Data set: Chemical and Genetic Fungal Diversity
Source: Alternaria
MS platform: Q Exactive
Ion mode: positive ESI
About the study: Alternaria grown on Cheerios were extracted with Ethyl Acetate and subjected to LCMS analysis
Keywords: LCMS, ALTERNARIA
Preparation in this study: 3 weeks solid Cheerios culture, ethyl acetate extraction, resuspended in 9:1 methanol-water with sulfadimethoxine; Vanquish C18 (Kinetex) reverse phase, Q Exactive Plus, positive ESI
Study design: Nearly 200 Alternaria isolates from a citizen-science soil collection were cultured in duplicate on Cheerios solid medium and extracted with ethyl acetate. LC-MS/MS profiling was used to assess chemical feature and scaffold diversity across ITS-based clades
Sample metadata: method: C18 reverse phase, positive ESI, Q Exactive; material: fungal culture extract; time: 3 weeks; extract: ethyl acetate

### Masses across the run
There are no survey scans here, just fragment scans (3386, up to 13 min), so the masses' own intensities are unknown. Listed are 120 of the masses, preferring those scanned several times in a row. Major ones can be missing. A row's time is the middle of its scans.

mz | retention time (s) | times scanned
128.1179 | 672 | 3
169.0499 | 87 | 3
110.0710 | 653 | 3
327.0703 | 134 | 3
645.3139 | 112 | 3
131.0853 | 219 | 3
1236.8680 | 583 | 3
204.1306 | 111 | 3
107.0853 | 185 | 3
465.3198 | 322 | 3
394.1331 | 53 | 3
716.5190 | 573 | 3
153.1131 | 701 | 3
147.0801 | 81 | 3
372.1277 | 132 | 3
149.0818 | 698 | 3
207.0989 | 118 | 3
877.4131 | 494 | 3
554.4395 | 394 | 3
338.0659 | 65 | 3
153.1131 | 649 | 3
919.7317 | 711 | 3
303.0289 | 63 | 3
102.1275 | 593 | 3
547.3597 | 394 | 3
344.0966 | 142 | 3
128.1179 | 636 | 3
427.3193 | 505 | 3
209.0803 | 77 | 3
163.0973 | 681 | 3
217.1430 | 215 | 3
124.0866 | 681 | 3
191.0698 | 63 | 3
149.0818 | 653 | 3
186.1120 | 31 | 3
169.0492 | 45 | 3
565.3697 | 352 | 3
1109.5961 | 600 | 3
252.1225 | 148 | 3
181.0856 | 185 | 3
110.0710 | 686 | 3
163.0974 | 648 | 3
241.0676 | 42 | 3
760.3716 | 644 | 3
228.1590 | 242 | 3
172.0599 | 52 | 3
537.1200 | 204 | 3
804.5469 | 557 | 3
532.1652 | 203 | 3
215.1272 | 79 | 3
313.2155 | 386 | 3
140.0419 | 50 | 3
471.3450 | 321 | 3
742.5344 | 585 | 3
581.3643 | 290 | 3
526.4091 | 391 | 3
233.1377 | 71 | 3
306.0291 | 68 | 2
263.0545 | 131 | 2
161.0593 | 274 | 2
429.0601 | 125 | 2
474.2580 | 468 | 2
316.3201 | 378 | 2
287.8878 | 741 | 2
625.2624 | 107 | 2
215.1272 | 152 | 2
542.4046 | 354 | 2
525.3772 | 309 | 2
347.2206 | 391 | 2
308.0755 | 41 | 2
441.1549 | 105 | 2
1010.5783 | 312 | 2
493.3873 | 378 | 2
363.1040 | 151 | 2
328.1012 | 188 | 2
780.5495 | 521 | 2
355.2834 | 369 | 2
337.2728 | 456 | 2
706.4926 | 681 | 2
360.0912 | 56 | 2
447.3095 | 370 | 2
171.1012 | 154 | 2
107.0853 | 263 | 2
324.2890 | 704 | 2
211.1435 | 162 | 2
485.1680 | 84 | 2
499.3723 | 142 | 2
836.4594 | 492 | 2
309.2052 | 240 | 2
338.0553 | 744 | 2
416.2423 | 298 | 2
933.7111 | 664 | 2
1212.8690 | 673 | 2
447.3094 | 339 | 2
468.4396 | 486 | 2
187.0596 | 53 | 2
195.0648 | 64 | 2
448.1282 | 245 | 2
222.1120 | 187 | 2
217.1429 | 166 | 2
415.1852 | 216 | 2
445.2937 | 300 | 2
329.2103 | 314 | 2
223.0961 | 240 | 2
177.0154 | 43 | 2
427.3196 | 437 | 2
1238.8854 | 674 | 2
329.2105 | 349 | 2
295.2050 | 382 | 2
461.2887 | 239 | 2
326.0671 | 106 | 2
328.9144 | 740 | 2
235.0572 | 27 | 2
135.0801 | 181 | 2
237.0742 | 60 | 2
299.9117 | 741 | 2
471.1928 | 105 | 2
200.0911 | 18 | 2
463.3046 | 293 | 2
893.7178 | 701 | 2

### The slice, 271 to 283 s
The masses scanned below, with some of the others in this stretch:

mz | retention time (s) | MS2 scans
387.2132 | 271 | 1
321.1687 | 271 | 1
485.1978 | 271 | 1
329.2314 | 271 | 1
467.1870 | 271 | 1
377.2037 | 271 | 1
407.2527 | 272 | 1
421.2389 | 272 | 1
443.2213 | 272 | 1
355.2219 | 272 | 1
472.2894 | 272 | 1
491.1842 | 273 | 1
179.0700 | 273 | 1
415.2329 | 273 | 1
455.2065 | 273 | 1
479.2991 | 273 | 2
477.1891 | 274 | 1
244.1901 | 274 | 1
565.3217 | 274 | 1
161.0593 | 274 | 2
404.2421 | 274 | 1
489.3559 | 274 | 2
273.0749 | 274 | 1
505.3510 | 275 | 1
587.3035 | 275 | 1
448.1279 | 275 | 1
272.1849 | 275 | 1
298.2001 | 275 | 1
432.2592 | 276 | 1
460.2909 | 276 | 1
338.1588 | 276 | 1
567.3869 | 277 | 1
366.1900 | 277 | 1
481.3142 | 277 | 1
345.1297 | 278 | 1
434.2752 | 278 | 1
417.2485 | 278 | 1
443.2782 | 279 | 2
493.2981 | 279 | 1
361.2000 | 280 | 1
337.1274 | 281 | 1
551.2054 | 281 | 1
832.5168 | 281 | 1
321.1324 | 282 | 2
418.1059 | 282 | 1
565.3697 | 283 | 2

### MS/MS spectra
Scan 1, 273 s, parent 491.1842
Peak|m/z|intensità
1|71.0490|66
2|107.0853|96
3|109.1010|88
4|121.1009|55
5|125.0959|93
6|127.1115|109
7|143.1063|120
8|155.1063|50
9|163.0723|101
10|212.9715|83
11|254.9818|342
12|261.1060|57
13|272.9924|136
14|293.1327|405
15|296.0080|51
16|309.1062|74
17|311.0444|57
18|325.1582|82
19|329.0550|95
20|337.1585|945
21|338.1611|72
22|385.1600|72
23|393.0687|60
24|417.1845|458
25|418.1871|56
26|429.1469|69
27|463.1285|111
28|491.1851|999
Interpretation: Neutral losses: C2H2O3 to 417.1845. By mass alone: 155.1063 C9H15O2+, 143.1063 C8H15O2+, 127.1115 C8H15O+, 125.0959 C8H13O+, 109.1010 C8H13+, 107.0853 C8H11+, 71.0490 C4H7O+.

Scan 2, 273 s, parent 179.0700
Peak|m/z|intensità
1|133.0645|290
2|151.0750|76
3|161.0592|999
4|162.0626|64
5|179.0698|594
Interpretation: Tentatively 4-Methoxycinnamic acid, COc1ccc(C=CC(=O)O)cc1 (C10H10O3, [M+H]+).
Peak assignments:
  m/z 133.0645 C9H9O+ loss of CH2O2
  m/z 151.0750 C9H11O2+ loss of CO
  m/z 161.0592 C10H9O2+ loss of H2O
  m/z 179.0698 C10H11O3+ (precursor)
Possible structures for C10H10O3 [M+H]+ (probability):
  4-Methoxycinnamic acid, COc1ccc(C=CC(=O)O)cc1 0.68
  other 0.32

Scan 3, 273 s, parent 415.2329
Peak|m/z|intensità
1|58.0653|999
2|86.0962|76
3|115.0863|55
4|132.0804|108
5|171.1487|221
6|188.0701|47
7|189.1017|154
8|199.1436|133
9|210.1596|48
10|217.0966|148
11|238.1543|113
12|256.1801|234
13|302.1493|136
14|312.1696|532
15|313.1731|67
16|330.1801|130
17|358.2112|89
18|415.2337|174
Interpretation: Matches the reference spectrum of Tentoxin. Formula C22H30N4O4, ion [M+H]+, structure CC(C)CC1NC(=O)C(C)N(C)C(=O)CNC(=O)C(=Cc2ccccc2)N(C)C1=O. No standard was run, so an isomer is possible.
Peak assignments:
  m/z 58.0653 C3H8N+
  m/z 86.0962 C5H12N+
  m/z 115.0863 C5H11N2O+
  m/z 132.0804 C9H10N+
  m/z 171.1487 C9H19N2O+
  m/z 188.0701 C11H10NO2+
  m/z 189.1017 C11H13N2O+
  m/z 199.1436 C10H19N2O2+
  m/z 210.1596 C11H20N3O+
  m/z 217.0966 C12H13N2O2+ loss of C10H18N2O2
  m/z 238.1543 C12H20N3O2+ loss of C10H11NO2
  m/z 256.1801 C16H22N3+ loss of C6H9NO4
  m/z 302.1493 C16H20N3O3+ loss of C6H11NO
  m/z 312.1696 C18H22N3O2+ loss of C4H9NO2
  m/z 330.1801 C18H24N3O3+ loss of C4H7NO
  m/z 358.2112 C20H28N3O3+ loss of C2H3NO
  m/z 415.2337 C22H31N4O4+ (precursor)

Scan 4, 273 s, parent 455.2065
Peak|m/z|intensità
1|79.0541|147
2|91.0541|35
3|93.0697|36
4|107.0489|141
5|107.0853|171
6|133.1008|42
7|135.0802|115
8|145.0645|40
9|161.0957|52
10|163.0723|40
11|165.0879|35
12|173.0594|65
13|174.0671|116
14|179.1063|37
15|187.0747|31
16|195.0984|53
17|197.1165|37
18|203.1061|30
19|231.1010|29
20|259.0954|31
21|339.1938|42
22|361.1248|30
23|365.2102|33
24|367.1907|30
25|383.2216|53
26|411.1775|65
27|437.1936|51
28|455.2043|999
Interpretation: Best ion formula, uncertain: C26H31O7+.
Peak assignments:
  m/z 79.0541 C6H7+
  m/z 91.0541 C7H7+
  m/z 93.0697 C7H9+
  m/z 107.0489 C7H7O+
  m/z 107.0853 C8H11+
  m/z 133.1008 C10H13+
  m/z 135.0802 C9H11O+
  m/z 145.0645 C10H9O+
  m/z 161.0957 C11H13O+
  m/z 173.0594 C11H9O2+
  m/z 174.0671 C11H10O2+•
  m/z 179.1063 C11H15O2+
  m/z 187.0747 C12H11O2+
  m/z 197.1165 C11H17O3+
  m/z 203.1061 C13H15O2+
  m/z 231.1010 C14H15O3+
  m/z 259.0954 C15H15O4+ loss of C11H16O3
  m/z 339.1938 C22H27O3+ loss of C4H4O4
  m/z 365.2102 C24H29O3+ loss of C2H2O4
  m/z 367.1907 C23H27O4+ loss of C3H4O3
  m/z 383.2216 C24H31O4+ loss of C2O3
  m/z 437.1936 C26H29O6+ loss of H2O
  m/z 455.2043 C26H31O7+ (precursor)
Possible structures for C26H30O7 [M+H]+ (probability):
  Bulgarialactone D, CCC(C)C=CC=CC=CC(=O)C=C(O)C1=C2CC3=C(COC(CO)C3)C(=O)C2(C)OC1=O 0.14
  CC(O)CC1=CC2=CC(=O)C3(C)OC(=O)C(C(=O)C=CC=CC=CC(C)C(C)O)C3C2=CO1 (in silico) 0.04
  other 0.82

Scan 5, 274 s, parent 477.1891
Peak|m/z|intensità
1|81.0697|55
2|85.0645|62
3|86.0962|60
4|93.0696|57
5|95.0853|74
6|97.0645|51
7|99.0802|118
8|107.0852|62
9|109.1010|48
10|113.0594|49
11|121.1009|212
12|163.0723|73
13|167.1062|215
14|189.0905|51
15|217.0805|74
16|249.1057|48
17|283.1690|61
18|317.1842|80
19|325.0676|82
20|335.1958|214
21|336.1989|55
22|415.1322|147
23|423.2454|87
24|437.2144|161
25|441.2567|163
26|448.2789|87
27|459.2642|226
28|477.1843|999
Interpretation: By mass alone: 113.0594 C6H9O2+, 109.1010 C8H13+, 107.0852 C8H11+, 99.0802 C6H11O+, 97.0645 C6H9O+, 95.0853 C7H11+, 93.0696 C7H9+, 86.0962 C5H12N+, 85.0645 C5H9O+, 81.0697 C6H9+. Possible markers: 86.0962 (leucine or isoleucine immonium).

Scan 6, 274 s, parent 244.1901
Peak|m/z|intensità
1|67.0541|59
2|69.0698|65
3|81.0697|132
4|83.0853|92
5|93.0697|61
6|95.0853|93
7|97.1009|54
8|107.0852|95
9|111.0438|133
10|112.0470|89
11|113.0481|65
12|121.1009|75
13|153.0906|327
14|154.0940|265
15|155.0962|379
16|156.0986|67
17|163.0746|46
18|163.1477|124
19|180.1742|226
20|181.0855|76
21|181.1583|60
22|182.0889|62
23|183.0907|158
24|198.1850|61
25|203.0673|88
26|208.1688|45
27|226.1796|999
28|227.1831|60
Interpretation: [M+H]+ of C13H25NO3; a weak lead is N-Undecanoylglycine, CCCCCCCCCCC(=O)NCC(=O)O or something close to it.
Peak assignments:
  m/z 67.0541 C5H7+ loss of C8H19NO3
  m/z 69.0698 C5H9+ loss of C8H17NO3
  m/z 81.0697 C6H9+ loss of C7H17NO3
  m/z 83.0853 C6H11+ loss of C7H15NO3
  m/z 93.0697 C7H9+
  m/z 95.0853 C7H11+ loss of C6H15NO3
  m/z 97.1009 C7H13+ loss of C6H13NO3
  m/z 107.0852 C8H11+
  m/z 111.0438 C6H7O2+
  m/z 163.1477 C12H19+
  m/z 180.1742 C12H22N+ loss of CH2O2 + H2O
  m/z 181.1583 C12H21O+ loss of CH5NO2
  m/z 198.1850 C12H24NO+ loss of CH2O2
  m/z 208.1688 C13H22NO+ loss of 2 H2O
  m/z 226.1796 C13H24NO2+ loss of H2O

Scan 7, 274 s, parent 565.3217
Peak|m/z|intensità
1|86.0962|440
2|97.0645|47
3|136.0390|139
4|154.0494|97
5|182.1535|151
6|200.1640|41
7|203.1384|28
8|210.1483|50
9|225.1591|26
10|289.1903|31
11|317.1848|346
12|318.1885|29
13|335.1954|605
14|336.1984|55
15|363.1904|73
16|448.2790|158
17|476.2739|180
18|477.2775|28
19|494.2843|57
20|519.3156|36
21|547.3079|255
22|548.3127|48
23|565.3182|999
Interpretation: Candidate ion formulas, none certain: C28H45N4O8+ 0.85. The first would be C28H44N4O8 as [M+H]+. If C28H45N4O8+: assigned product ions: 519.3156 C27H43N4O6+, 494.2843 C25H40N3O7+, 476.2739 C25H38N3O6+, 448.2790 C24H38N3O5+, 363.1904 C19H27N2O5+, 335.1954 C18H27N2O4+, 317.1848 C18H25N2O3+, 289.1903 C17H25N2O2+, 225.1591 C12H21N2O2+, 210.1483 C12H20NO2+, 203.1384 C9H19N2O3+, 200.1640 C11H22NO2+, 182.1535 C11H20NO+, 154.0494 C7H8NO3+, 136.0390 C7H6NO2+, 97.0645 C6H9O+, 86.0962 C5H12N+.

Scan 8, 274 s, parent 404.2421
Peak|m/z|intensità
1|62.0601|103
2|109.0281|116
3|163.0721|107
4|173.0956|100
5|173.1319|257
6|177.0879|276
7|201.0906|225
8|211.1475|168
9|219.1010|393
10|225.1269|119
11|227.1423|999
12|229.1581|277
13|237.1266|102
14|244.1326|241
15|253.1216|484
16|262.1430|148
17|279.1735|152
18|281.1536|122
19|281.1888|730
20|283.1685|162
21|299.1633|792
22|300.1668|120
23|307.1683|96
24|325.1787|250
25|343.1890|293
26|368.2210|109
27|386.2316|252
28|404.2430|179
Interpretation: Likely formula C23H33NO5 ([M+H]+, ion C23H34NO5+).
Peak assignments:
  m/z 62.0601 C2H8NO+
  m/z 109.0281 C6H5O2+
  m/z 173.0956 C12H13O+
  m/z 173.1319 C13H17+
  m/z 201.0906 C13H13O2+
  m/z 211.1475 C16H19+ loss of C7H15NO5
  m/z 219.1010 C13H15O3+ loss of C10H19NO2
  m/z 225.1269 C16H17O+ loss of C7H17NO4
  m/z 227.1423 C16H19O+ loss of C7H15NO4
  m/z 229.1581 C16H21O+ loss of C7H13NO4
  m/z 244.1326 C15H18NO2+ loss of C8H16O3
  m/z 262.1430 C15H20NO3+ loss of C8H14O2
  m/z 279.1735 C20H23O+
  m/z 281.1888 C20H25O+ loss of C3H9NO4
  m/z 283.1685 C19H23O2+ loss of C4H11NO3
  m/z 299.1633 C19H23O3+ loss of C4H11NO2
  m/z 307.1683 C21H23O2+
  m/z 325.1787 C21H25O3+
  m/z 343.1890 C21H27O4+ loss of C2H7NO
  m/z 368.2210 C23H30NO3+ loss of 2 H2O
  m/z 386.2316 C23H32NO4+ loss of H2O
  m/z 404.2430 C23H34NO5+ (precursor)

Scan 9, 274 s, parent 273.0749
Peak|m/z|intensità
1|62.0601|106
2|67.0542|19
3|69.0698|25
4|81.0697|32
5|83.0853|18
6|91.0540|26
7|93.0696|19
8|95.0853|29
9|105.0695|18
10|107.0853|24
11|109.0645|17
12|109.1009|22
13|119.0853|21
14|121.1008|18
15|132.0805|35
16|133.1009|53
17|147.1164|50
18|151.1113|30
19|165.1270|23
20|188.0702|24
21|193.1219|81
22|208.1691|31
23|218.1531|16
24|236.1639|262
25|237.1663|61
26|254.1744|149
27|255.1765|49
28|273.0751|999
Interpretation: Composition C15H13O5+; not identified further. This scan alone may not settle the call.

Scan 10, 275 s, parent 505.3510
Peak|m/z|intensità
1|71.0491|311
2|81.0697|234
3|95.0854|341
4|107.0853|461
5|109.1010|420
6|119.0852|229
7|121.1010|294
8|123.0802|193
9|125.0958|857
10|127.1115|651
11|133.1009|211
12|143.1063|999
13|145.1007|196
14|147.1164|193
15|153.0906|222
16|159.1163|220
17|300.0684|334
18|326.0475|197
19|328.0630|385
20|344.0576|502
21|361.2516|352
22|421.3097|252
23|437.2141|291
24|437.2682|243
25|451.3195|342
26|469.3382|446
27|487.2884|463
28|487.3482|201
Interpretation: Likely formula C30H48O6 ([M+H]+, ion C30H49O6+).
Peak assignments:
  m/z 71.0491 C4H7O+
  m/z 81.0697 C6H9+
  m/z 95.0854 C7H11+
  m/z 107.0853 C8H11+
  m/z 109.1010 C8H13+
  m/z 119.0852 C9H11+
  m/z 123.0802 C8H11O+
  m/z 125.0958 C8H13O+
  m/z 127.1115 C8H15O+
  m/z 133.1009 C10H13+
  m/z 143.1063 C8H15O2+
  m/z 145.1007 C11H13+
  m/z 147.1164 C11H15+
  m/z 153.0906 C9H13O2+
  m/z 159.1163 C12H15+
  m/z 421.3097 C29H41O2+
  m/z 451.3195 C30H43O3+ loss of 3 H2O

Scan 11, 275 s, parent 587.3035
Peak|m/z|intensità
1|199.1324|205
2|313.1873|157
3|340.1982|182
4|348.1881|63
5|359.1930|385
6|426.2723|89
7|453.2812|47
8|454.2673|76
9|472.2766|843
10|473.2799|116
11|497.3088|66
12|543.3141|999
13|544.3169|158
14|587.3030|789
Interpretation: Likely formula C28H44N4O8 ([M+Na]+, ion C28H44N4NaO8+). Another ion of the same compound would help confirm this.
Peak assignments:
  m/z 199.1324 C11H19O3+
  m/z 340.1982 C18H27N3NaO2+
  m/z 348.1881 C16H27N3NaO4+
  m/z 359.1930 C18H28N2NaO4+
  m/z 426.2723 C23H37N3NaO3+ loss of C5H7NO5
  m/z 472.2766 C24H39N3NaO5+ loss of C4H5NO3
  m/z 497.3088 C26H42N4NaO4+ loss of C2H2O4
  m/z 543.3141 C27H44N4NaO6+ loss of CO2
  m/z 587.3030 C28H44N4NaO8+ (precursor)

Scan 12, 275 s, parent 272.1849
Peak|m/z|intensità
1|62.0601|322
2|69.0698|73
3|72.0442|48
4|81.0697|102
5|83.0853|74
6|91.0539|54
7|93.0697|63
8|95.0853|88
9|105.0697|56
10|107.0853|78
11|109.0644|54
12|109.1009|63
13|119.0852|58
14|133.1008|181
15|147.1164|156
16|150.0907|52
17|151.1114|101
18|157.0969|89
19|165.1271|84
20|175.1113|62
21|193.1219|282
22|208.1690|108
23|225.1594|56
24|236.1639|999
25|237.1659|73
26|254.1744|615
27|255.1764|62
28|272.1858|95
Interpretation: Tentatively the lipid NAE 12:2;O2 (C14H25NO4, [M+H]+).
Peak assignments:
  m/z 62.0601 C2H8NO+
  m/z 69.0698 C5H9+
  m/z 72.0442 C3H6NO+
  m/z 81.0697 C6H9+ loss of C8H17NO4
  m/z 83.0853 C6H11+ loss of C8H15NO4
  m/z 91.0539 C7H7+
  m/z 93.0697 C7H9+ loss of C7H17NO4
  m/z 95.0853 C7H11+ loss of C7H15NO4
  m/z 105.0697 C8H9+
  m/z 107.0853 C8H11+ loss of C6H15NO4
  m/z 109.0644 C7H9O+ loss of C7H17NO3
  m/z 109.1009 C8H13+ loss of C6H13NO4
  m/z 119.0852 C9H11+
  m/z 133.1008 C10H13+
  m/z 147.1164 C11H15+
  m/z 151.1114 C10H15O+ loss of C4H11NO3
  m/z 165.1271 C11H17O+ loss of C3H9NO3
  m/z 175.1113 C12H15O+
  m/z 193.1219 C12H17O2+
  m/z 208.1690 C13H22NO+ loss of CH2O2 + H2O
  m/z 236.1639 C14H22NO2+ loss of 2 H2O
  m/z 254.1744 C14H24NO3+ loss of H2O
  m/z 272.1858 C14H26NO4+ (precursor)

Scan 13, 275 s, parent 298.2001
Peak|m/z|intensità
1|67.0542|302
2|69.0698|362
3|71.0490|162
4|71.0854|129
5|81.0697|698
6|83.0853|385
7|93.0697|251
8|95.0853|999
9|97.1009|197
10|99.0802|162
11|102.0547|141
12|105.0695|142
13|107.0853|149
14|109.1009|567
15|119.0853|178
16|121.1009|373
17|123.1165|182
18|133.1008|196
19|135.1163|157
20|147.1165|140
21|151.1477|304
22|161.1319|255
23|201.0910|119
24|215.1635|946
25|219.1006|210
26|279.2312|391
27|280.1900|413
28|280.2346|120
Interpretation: Composition C16H28NO4+; not identified further.
Peak assignments:
  m/z 67.0542 C5H7+
  m/z 69.0698 C5H9+
  m/z 71.0490 C4H7O+
  m/z 71.0854 C5H11+
  m/z 81.0697 C6H9+
  m/z 83.0853 C6H11+
  m/z 93.0697 C7H9+
  m/z 95.0853 C7H11+
  m/z 97.1009 C7H13+
  m/z 99.0802 C6H11O+ loss of C10H17NO3
  m/z 102.0547 C4H8NO2+ loss of C12H20O2
  m/z 105.0695 C8H9+ loss of C8H19NO4
  m/z 107.0853 C8H11+ loss of C8H17NO4
  m/z 109.1009 C8H13+ loss of C8H15NO4
  m/z 119.0853 C9H11+ loss of C7H17NO4
  m/z 123.1165 C9H15+ loss of C7H13NO4
  m/z 133.1008 C10H13+ loss of C6H15NO4
  m/z 135.1163 C10H15+ loss of C6H13NO4
  m/z 147.1165 C11H15+ loss of C5H13NO4
  m/z 151.1477 C11H19+ loss of C5H9NO4
  m/z 161.1319 C12H17+ loss of C4H11NO4
  m/z 215.1635 C12H23O3+ loss of C4H5NO
  m/z 280.1900 C16H26NO3+ loss of H2O

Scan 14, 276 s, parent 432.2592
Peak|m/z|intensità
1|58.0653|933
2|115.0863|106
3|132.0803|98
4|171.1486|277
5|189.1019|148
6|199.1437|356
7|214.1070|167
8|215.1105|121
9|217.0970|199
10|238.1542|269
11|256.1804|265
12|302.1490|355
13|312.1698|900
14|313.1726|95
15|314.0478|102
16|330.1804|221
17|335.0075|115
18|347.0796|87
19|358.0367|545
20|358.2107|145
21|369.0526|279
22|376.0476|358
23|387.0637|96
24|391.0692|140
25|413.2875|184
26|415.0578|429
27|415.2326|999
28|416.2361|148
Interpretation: Comes out with scan 3, and together they fit one molecule, C22H30N4O4, as [M+H]+ there and [M+NH4]+ here. [M+NH4]+ of C22H30N4O4; a weak lead is Tentoxin, CC(C)CC1NC(=O)C(C)N(C)C(=O)CNC(=O)C(=Cc2ccccc2)N(C)C1=O or something close to it.
Peak assignments:
  m/z 58.0653 C3H8N+
  m/z 115.0863 C5H11N2O+
  m/z 132.0803 C9H10N+
  m/z 171.1486 C9H19N2O+
  m/z 189.1019 C11H13N2O+
  m/z 199.1437 C10H19N2O2+
  m/z 214.1070 C10H16NO4+
  m/z 217.0970 C12H13N2O2+
  m/z 238.1542 C12H20N3O2+ loss of C10H14N2O2
  m/z 256.1804 C16H22N3+ loss of C6H12N2O4
  m/z 302.1490 C16H20N3O3+ loss of C6H14N2O
  m/z 312.1698 C18H22N3O2+ loss of C4H12N2O2
  m/z 330.1804 C18H24N3O3+ loss of C4H10N2O
  m/z 358.2107 C20H28N3O3+ loss of C2H6N2O
  m/z 415.2326 C22H31N4O4+ loss of NH3

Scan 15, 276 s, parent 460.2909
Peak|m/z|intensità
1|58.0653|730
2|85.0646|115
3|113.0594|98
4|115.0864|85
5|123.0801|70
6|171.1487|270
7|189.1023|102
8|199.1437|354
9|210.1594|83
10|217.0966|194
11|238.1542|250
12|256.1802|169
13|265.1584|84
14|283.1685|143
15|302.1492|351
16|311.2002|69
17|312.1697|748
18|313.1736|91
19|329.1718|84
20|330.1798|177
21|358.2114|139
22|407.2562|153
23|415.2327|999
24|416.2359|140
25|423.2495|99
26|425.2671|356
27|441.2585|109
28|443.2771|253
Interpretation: Candidate ion formulas, none certain: C24H38N5O4+ 0.11. Neutral losses: C2H7N to 415.2327. By mass alone: 171.1487 C9H19N2O+, 123.0801 C8H11O+, 115.0864 C5H11N2O+, 113.0594 C6H9O2+, 85.0646 C5H9O+, 58.0653 C3H8N+.

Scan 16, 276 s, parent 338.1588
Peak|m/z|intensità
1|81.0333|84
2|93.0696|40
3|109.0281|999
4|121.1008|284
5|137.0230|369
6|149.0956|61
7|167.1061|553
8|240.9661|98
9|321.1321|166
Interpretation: Likely formula C17H20O6 ([M+NH4]+, ion C17H24NO6+).
Peak assignments:
  m/z 81.0333 C5H5O+
  m/z 93.0696 C7H9+
  m/z 109.0281 C6H5O2+
  m/z 137.0230 C7H5O3+
  m/z 149.0956 C10H13O+ loss of C7H11NO5
  m/z 167.1061 C10H15O2+ loss of C7H9NO4
  m/z 321.1321 C17H21O6+ loss of NH3

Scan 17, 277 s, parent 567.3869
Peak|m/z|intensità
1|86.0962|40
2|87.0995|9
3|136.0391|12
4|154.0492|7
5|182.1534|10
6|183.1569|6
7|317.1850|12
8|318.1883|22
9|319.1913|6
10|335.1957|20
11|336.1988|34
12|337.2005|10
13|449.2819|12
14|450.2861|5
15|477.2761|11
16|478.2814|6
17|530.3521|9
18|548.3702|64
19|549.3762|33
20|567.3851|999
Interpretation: Neutral losses: H2O to 549.3762. By mass alone: 154.0492 C7H8NO3+, 86.0962 C5H12N+. Possible markers: 86.0962 (leucine or isoleucine immonium).

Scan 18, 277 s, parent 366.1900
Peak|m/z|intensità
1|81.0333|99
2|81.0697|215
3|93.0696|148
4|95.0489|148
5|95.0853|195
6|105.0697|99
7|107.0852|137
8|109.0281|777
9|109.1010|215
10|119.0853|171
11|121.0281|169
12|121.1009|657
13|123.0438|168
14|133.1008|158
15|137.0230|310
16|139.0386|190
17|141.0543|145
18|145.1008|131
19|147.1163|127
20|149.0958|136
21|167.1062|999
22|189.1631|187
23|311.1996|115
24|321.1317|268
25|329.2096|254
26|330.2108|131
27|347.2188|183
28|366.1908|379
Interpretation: Likely formula C19H24O6 ([M+NH4]+, ion C19H28NO6+).
Peak assignments:
  m/z 81.0333 C5H5O+
  m/z 81.0697 C6H9+
  m/z 93.0696 C7H9+
  m/z 95.0489 C6H7O+
  m/z 95.0853 C7H11+
  m/z 105.0697 C8H9+
  m/z 107.0852 C8H11+
  m/z 109.0281 C6H5O2+
  m/z 109.1010 C8H13+
  m/z 119.0853 C9H11+
  m/z 121.0281 C7H5O2+
  m/z 123.0438 C7H7O2+
  m/z 133.1008 C10H13+
  m/z 137.0230 C7H5O3+
  m/z 139.0386 C7H7O3+
  m/z 141.0543 C7H9O3+
  m/z 145.1008 C11H13+
  m/z 147.1163 C11H15+
  m/z 149.0958 C10H13O+
  m/z 167.1062 C10H15O2+ loss of C9H13NO4
  m/z 189.1631 C14H21+ loss of C5H7NO6
  m/z 321.1317 C17H21O6+ loss of C2H7N
  m/z 366.1908 C19H28NO6+ (precursor)

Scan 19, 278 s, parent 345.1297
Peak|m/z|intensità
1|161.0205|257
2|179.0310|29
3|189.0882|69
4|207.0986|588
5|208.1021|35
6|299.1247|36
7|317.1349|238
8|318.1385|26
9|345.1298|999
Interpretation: Likely formula C17H22O6 ([M+Na]+, ion C17H22NaO6+).
Peak assignments:
  m/z 161.0205 C7H6NaO3+ loss of C10H16O3
  m/z 179.0310 C7H8NaO4+ loss of C10H14O2
  m/z 189.0882 C10H14NaO2+ loss of C7H8O4
  m/z 207.0986 C10H16NaO3+ loss of C7H6O3
  m/z 299.1247 C16H20NaO4+ loss of CH2O2
  m/z 317.1349 C16H22NaO5+ loss of CO
  m/z 345.1298 C17H22NaO6+ (precursor)

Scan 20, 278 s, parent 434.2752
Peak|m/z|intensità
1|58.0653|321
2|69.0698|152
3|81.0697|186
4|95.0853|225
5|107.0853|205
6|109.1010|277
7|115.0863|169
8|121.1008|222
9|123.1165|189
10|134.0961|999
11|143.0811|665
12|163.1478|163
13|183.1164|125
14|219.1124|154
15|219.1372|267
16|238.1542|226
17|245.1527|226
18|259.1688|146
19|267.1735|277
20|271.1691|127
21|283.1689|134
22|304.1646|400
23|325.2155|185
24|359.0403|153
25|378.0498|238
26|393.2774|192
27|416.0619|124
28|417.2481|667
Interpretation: Likely formula C22H32N4O4 ([M+NH4]+, ion C22H36N5O4+).
Peak assignments:
  m/z 58.0653 C3H8N+
  m/z 69.0698 C5H9+
  m/z 81.0697 C6H9+
  m/z 95.0853 C7H11+
  m/z 107.0853 C8H11+
  m/z 109.1010 C8H13+
  m/z 115.0863 C5H11N2O+
  m/z 123.1165 C9H15+
  m/z 134.0961 C9H12N+
  m/z 143.0811 C6H11N2O2+
  m/z 163.1478 C12H19+
  m/z 183.1164 C14H15+
  m/z 219.1124 C12H15N2O2+
  m/z 219.1372 C14H19O2+
  m/z 238.1542 C12H20N3O2+ loss of C10H16N2O2
  m/z 245.1527 C16H21O2+ loss of C6H15N5O2
  m/z 259.1688 C17H23O2+ loss of C5H13N5O2
  m/z 267.1735 C19H23O+ loss of C3H13N5O3
  m/z 271.1691 C18H23O2+ loss of C4H13N5O2
  m/z 283.1689 C19H23O2+ loss of C3H13N5O2
  m/z 304.1646 C16H22N3O3+ loss of C6H14N2O
  m/z 417.2481 C22H33N4O4+ loss of NH3

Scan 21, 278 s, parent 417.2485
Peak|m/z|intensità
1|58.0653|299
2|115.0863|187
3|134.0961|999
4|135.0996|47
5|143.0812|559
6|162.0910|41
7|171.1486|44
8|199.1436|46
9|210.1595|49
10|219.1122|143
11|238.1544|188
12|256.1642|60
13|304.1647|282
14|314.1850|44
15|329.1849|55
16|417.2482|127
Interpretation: Elutes with scan 20, and the two masses fit one molecule, C22H32N4O4, as [M+NH4]+ there and [M+H]+ here. The ion is then C22H33N4O4+.
Peak assignments:
  m/z 58.0653 C3H8N+
  m/z 115.0863 C5H11N2O+
  m/z 134.0961 C9H12N+
  m/z 143.0812 C6H11N2O2+
  m/z 162.0910 C10H12NO+
  m/z 171.1486 C9H19N2O+
  m/z 199.1436 C10H19N2O2+
  m/z 210.1595 C11H20N3O+
  m/z 219.1122 C12H15N2O2+ loss of C10H18N2O2
  m/z 238.1544 C12H20N3O2+ loss of C10H13NO2
  m/z 256.1642 C12H22N3O3+ loss of C10H11NO
  m/z 304.1647 C16H22N3O3+ loss of C6H11NO
  m/z 314.1850 C18H24N3O2+ loss of C4H9NO2
  m/z 329.1849 C19H25N2O3+ loss of C3H8N2O
  m/z 417.2482 C22H33N4O4+ (precursor)
Possible structures for C22H32N4O4 [M+H]+ (probability):
  CC(C)CC1N=C(O)C(C)N(C)C(=O)CN=C(O)C(Cc2ccccc2)N(C)C1=O 0.14
  CC(C)CC1NC(=O)C(Cc2ccccc2)N(C)C(=O)CNC(=O)C(C)N(C)C1=O (in silico) 0.03
  other 0.83

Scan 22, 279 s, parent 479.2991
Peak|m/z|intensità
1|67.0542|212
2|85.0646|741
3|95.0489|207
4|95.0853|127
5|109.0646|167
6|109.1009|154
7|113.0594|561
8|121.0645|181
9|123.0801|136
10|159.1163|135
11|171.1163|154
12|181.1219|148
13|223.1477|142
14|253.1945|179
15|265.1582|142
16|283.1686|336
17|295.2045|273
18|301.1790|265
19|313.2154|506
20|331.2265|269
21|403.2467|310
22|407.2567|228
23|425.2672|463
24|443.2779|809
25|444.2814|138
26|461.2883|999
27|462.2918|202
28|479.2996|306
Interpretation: Composition C27H43O7+; not identified further. Likely class: Steroids and steroid derivatives.
Peak assignments:
  m/z 67.0542 C5H7+
  m/z 85.0646 C5H9O+
  m/z 95.0489 C6H7O+
  m/z 95.0853 C7H11+
  m/z 109.0646 C7H9O+
  m/z 109.1009 C8H13+
  m/z 113.0594 C6H9O2+
  m/z 121.0645 C8H9O+
  m/z 123.0801 C8H11O+
  m/z 159.1163 C12H15+
  m/z 171.1163 C13H15+
  m/z 181.1219 C11H17O2+
  m/z 223.1477 C17H19+
  m/z 253.1945 C19H25+
  m/z 301.1790 C19H25O3+ loss of C8H18O4
  m/z 313.2154 C21H29O2+ loss of C6H14O5
  m/z 331.2265 C21H31O3+ loss of C6H12O4
  m/z 403.2467 C24H35O5+ loss of C3H8O2
  m/z 407.2567 C27H35O3+
  m/z 425.2672 C27H37O4+ loss of 3 H2O
  m/z 443.2779 C27H39O5+ loss of 2 H2O
  m/z 461.2883 C27H41O6+ loss of H2O
  m/z 479.2996 C27H43O7+ (precursor)

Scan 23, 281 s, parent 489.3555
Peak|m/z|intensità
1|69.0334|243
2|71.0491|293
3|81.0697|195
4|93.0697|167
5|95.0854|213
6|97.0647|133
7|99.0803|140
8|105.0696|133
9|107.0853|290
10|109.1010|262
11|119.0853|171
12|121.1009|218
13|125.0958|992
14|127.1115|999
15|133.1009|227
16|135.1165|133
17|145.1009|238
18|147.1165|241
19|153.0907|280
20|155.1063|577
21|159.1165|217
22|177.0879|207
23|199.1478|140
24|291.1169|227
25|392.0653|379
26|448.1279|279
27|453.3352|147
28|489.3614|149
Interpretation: Composition C30H49O5+; not identified further.
Peak assignments:
  m/z 69.0334 C4H5O+
  m/z 71.0491 C4H7O+
  m/z 81.0697 C6H9+
  m/z 93.0697 C7H9+
  m/z 95.0854 C7H11+
  m/z 97.0647 C6H9O+
  m/z 99.0803 C6H11O+
  m/z 105.0696 C8H9+
  m/z 107.0853 C8H11+
  m/z 109.1010 C8H13+
  m/z 119.0853 C9H11+
  m/z 125.0958 C8H13O+
  m/z 127.1115 C8H15O+
  m/z 133.1009 C10H13+
  m/z 135.1165 C10H15+
  m/z 145.1009 C11H13+
  m/z 147.1165 C11H15+
  m/z 153.0907 C9H13O2+
  m/z 155.1063 C9H15O2+
  m/z 159.1165 C12H15+
  m/z 199.1478 C15H19+
  m/z 453.3352 C30H45O3+ loss of 2 H2O
  m/z 489.3614 C30H49O5+ (precursor)

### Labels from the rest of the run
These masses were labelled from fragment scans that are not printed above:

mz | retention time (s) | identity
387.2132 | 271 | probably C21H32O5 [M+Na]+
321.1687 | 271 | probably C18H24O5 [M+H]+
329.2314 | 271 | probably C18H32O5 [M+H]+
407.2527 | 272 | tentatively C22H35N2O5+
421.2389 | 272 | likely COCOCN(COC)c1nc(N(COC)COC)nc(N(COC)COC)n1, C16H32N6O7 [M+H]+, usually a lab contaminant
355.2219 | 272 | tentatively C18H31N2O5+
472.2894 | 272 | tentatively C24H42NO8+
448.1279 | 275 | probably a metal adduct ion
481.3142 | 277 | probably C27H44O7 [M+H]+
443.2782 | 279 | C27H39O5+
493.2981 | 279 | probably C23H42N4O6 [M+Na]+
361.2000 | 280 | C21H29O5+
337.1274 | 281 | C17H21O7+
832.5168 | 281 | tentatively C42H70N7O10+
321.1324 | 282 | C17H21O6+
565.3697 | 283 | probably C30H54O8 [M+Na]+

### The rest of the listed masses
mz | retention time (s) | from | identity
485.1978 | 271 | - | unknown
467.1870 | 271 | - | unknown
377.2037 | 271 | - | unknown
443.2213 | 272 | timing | probably [M+Na]+ of the molecule that gives 421.2389 (likely COCOCN(COC)c1nc(N(COC)COC)nc(N(COC)COC)n1), usually a lab contaminant
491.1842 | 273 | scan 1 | unknown
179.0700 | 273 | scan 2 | tentatively 4-Methoxycinnamic acid, C10H10O3 [M+H]+
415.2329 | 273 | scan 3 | putatively Tentoxin or an isomer, C22H30N4O4 [M+H]+
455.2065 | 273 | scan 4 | tentatively C26H31O7+
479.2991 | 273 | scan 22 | C27H43O7+
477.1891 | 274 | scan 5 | unknown
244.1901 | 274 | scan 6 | tentatively N-Undecanoylglycine or an isomer, C13H25NO3 [M+H]+
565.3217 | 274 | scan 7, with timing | probably [M+H]+ of the molecule that gives 587.3035 (C28H44N4O8)
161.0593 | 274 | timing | probably [M+H-H2O]+ of the molecule that gives 179.0700 (tentatively 4-Methoxycinnamic acid)
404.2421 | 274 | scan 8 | probably C23H33NO5 [M+H]+
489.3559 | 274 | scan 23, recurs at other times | C30H49O5+ (perhaps background, or a peak's tail)
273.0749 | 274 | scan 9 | probably C15H13O5+
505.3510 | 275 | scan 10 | probably C30H48O6 [M+H]+
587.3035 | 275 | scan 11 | probably C28H44N4O8 [M+Na]+
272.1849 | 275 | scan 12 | tentatively NAE 12:2;O2, C14H25NO4 [M+H]+
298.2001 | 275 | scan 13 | C16H28NO4+
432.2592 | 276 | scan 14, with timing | probably [M+NH4]+ of the molecule that gives 415.2329 (putatively Tentoxin or an isomer)
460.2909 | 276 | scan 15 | unknown
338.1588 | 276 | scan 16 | probably C17H20O6 [M+NH4]+
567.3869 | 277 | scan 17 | unknown
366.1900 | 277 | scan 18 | probably C19H24O6 [M+NH4]+
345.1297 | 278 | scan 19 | probably C17H22O6 [M+Na]+
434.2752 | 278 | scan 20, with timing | probably [M+NH4]+ of the molecule that gives 417.2485 (C22H32N4O4)
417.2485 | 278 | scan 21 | probably C22H32N4O4 [M+H]+
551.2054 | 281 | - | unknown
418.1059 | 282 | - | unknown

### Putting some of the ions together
- At 272 s, 2 masses probably come from one molecule, likely COCOCN(COC)c1nc(N(COC)COC)nc(N(COC)COC)n1 (C16H32N6O7), usually a lab contaminant: 421.2389 [M+H]+ and 443.2213 [M+Na]+.
- At 273 s, 2 masses probably come from one molecule, tentatively 4-Methoxycinnamic acid (C10H10O3): 179.0700 [M+H]+ and 161.0593 [M+H-H2O]+.
- At 273 s, 2 masses probably come from one molecule, putatively Tentoxin or an isomer (C22H30N4O4): 415.2329 [M+H]+ and 432.2592 [M+NH4]+.
- At 275 s, 2 masses probably come from one molecule, C28H44N4O8: 587.3035 [M+Na]+ and 565.3217 [M+H]+.
- At 278 s, 2 masses probably come from one molecule, C22H32N4O4: 417.2485 [M+H]+ and 434.2752 [M+NH4]+.